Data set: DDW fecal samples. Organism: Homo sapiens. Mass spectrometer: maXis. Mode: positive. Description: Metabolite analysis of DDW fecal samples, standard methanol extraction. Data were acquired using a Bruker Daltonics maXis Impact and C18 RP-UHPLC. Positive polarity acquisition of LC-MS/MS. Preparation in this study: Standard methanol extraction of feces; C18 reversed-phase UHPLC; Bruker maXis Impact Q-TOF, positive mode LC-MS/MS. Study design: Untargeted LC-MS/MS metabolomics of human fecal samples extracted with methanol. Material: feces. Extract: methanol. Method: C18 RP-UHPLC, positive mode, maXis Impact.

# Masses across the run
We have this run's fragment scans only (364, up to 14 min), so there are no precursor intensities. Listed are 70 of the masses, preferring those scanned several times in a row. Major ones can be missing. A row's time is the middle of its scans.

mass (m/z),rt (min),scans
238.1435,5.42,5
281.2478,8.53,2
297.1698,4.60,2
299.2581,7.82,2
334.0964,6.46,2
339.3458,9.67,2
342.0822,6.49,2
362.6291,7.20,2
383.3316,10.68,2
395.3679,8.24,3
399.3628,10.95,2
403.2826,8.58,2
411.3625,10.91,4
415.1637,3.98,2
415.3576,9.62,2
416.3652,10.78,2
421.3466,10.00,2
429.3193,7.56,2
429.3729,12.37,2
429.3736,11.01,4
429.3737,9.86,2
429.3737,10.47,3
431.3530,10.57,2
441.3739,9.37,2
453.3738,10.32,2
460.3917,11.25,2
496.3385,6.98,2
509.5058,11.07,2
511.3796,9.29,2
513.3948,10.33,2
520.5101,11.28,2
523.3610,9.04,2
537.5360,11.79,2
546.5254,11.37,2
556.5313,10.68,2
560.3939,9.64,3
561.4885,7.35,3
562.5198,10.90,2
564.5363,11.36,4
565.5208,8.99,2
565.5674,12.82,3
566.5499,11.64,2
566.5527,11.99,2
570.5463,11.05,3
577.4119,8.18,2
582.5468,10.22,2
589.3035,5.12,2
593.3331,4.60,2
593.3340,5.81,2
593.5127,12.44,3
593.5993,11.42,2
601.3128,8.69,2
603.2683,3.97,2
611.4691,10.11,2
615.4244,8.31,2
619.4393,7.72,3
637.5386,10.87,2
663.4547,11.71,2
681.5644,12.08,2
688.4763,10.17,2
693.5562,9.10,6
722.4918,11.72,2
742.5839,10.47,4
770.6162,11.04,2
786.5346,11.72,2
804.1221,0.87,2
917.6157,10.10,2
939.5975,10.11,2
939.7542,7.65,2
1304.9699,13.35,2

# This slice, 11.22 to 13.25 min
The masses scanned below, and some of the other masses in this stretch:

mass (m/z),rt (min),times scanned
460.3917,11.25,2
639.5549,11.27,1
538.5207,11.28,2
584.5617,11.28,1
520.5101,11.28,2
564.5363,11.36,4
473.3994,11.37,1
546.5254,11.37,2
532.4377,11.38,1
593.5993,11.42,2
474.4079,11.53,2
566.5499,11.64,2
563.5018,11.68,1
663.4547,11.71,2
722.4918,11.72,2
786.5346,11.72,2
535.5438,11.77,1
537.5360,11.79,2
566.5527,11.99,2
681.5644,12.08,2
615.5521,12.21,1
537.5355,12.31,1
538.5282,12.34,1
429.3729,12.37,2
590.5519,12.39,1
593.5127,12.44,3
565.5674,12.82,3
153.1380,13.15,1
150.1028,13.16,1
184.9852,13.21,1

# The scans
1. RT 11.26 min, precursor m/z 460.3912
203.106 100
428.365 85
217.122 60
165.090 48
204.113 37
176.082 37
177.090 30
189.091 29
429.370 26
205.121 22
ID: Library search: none. Formula candidates: C28H50N3O2+ 0.19. Neutral losses: CH4O to 428.365.

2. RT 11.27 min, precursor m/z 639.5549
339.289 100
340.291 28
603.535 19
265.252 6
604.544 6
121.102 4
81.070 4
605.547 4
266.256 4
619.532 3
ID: Tentative composition C39H75O6+.
Peak assignments: 603.535 = C39H71O4+ (loss of 2 H2O) | 339.289 = C21H39O3+ | 265.252 = C18H33O+ | 121.102 = C9H13+

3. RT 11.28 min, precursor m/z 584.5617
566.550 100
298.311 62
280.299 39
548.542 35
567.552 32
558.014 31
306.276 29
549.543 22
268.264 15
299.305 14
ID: Likely formula C36H73NO4 ([M+H]+, ion C36H74NO4+). Confidence 0.95.
Peak assignments: 566.550 = C36H72NO3+ (loss of H2O) | 548.542 = C36H70NO2+ (loss of 2 H2O) | 298.311 = C19H40NO+ | 280.299 = C19H38N+ | 268.264 = C17H34NO+

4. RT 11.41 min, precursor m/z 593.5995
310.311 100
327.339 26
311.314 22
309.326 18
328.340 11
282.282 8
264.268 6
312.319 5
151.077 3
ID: Likely formula C38H76N2O2 ([M+H]+, ion C38H77N2O2+). A better scan would help confirm this. Confidence 0.90.
Peak assignments: 310.311 = C20H40NO+ | 309.326 = C20H41N2+ | 264.268 = C18H34N+
Ranked candidates for C38H76N2O2 [M+H]+: CCCCCCCCCCCCCCCCCC(=O)NCCNC(=O)CCCCCCCCCCCCCCCCC (39%) | N-(2-aminoethyl)-N-octadecanoyloctadecanamide, CCCCCCCCCCCCCCCCCC(=O)N(CCN)C(=O)CCCCCCCCCCCCCCCCC (11%) | something else (50%)

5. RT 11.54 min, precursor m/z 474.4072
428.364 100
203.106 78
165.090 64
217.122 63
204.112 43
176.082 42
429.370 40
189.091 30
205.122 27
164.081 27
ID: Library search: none. Formula candidates: C29H52N3O2+ 0.08. Neutral losses: C2H6O to 428.364.

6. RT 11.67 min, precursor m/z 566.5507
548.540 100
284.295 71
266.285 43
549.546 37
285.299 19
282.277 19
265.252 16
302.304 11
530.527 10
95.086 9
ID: A weak lead: Cer 36:1;O2, C36H71NO3, [M+H]+. Confidence 0.56.
Peak assignments: 548.540 = C36H70NO2+ (loss of H2O) | 530.527 = C36H68NO+ (loss of 2 H2O) | 302.304 = C18H40NO2+ | 284.295 = C18H38NO+ | 266.285 = C18H36N+ | 265.252 = C18H33O+ | 95.086 = C7H11+

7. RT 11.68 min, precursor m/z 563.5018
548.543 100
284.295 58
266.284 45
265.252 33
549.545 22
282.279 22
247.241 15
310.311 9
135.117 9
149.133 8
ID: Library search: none. No confident formula. Low-mass fragments fit 149.133 C11H17+, 135.117 C10H15+.

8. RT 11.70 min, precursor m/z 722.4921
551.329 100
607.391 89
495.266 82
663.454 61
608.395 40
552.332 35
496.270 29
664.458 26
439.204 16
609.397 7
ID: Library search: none. No confident formula.

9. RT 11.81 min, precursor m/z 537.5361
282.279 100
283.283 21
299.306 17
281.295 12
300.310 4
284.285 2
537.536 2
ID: [M+H]+ of C34H68N2O2; a weak lead is N-[2-(hexadecanoylamino)ethyl]hexadecanamide, CCCCCCCCCCCCCCCC(=O)NCCNC(=O)CCCCCCCCCCCCCCC or something close to it. Confidence 0.68.
Peak assignments: 537.536 = precursor | 299.306 = C18H39N2O+ | 282.279 = C18H36NO+ | 281.295 = C18H37N2+

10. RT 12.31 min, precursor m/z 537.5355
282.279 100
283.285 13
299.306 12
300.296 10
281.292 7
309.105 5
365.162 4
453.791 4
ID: [M+H]+ of C34H68N2O2; a weak lead is N-[2-(hexadecanoylamino)ethyl]hexadecanamide, CCCCCCCCCCCCCCCC(=O)NCCNC(=O)CCCCCCCCCCCCCCC or something close to it. A better scan would help confirm this. Confidence 0.70.
Peak assignments: 299.306 = C18H39N2O+ | 282.279 = C18H36NO+

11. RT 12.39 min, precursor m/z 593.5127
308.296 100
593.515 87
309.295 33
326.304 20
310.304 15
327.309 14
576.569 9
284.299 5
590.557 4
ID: Composition C35H70NaO5+; not identified further. Another ion of the same compound would help confirm this. Some main peaks are unassigned, so the spectrum may be mixed.

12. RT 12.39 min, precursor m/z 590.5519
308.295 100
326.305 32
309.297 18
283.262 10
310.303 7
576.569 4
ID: [M+H]+ of C38H71NO3; a weak lead is 2-[(9Z)-octadecenoylamino]ethyl (9Z)-octadecenoate, CCCCCCCCC=CCCCCCCCC(=O)NCCOC(=O)CCCCCCCC=CCCCCCCCC or something close to it. Confidence 0.60. Class: Fatty Acyls.
Peak assignments: 326.305 = C20H40NO2+ | 308.295 = C20H38NO+ | 283.262 = C18H35O2+

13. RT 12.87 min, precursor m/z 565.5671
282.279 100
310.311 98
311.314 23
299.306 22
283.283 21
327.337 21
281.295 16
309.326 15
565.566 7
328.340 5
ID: [M+H]+ of C36H72N2O2; probably N-[2-(hexadecanoylamino)ethyl]octadecanamide, CCCCCCCCCCCCCCCCCC(=O)NCCNC(=O)CCCCCCCCCCCCCCC or a near isomer. Confidence 0.73.
Peak assignments: 565.566 = precursor | 327.337 = C20H43N2O+ | 310.311 = C20H40NO+ | 309.326 = C20H41N2+ | 299.306 = C18H39N2O+ | 282.279 = C18H36NO+ | 281.295 = C18H37N2+

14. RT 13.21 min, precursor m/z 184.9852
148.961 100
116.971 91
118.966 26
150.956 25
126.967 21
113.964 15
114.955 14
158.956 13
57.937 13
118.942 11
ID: Reads as inorganic or metal-containing ion. Confidence 0.80.

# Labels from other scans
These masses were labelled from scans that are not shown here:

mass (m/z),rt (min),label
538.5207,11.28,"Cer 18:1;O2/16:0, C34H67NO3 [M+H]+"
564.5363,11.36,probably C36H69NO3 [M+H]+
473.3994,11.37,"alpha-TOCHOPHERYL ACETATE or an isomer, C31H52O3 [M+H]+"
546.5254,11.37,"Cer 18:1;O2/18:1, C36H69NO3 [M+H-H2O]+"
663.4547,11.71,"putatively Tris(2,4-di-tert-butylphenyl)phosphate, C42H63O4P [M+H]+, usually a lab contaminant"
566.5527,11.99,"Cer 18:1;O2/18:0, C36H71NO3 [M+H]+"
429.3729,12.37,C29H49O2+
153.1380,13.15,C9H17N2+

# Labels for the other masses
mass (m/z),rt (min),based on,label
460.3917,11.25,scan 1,unknown
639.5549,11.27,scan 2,tentatively C39H75O6+
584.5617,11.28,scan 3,probably C36H73NO4 [M+H]+
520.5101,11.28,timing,probably [M+H-H2O]+ of the molecule that gives 538.5207 (Cer 18:1;O2/16:0)
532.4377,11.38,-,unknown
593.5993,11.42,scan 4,probably C38H76N2O2 [M+H]+
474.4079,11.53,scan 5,unknown
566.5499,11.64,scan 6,"tentatively Cer 36:1;O2, C36H71NO3 [M+H]+"
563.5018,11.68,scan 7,unknown
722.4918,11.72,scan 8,unknown
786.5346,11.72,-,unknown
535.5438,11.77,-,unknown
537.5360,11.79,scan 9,"tentatively N-[2-(hexadecanoylamino)ethyl]hexadecanamide or an isomer, C34H68N2O2 [M+H]+, usually a lab contaminant"
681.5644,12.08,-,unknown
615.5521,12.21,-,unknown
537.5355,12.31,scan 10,"tentatively N-[2-(hexadecanoylamino)ethyl]hexadecanamide or an isomer, C34H68N2O2 [M+H]+, usually a lab contaminant"
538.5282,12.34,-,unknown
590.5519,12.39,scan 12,"tentatively 2-[(9Z)-octadecenoylamino]ethyl (9Z)-octadecenoate or an isomer, C38H71NO3 [M+H]+"
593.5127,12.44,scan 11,probably C35H70NaO5+ (the spectrum may be mixed)
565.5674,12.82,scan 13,"likely N-[2-(hexadecanoylamino)ethyl]octadecanamide or an isomer, C36H72N2O2 [M+H]+, usually a lab contaminant"
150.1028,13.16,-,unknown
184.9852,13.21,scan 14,probably an inorganic or metal-containing ion

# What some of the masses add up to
- At 11.28 min, 2 masses probably come from one molecule, Cer 18:1;O2/16:0 (C34H67NO3): 538.5207 [M+H]+ and 520.5101 [M+H-H2O]+.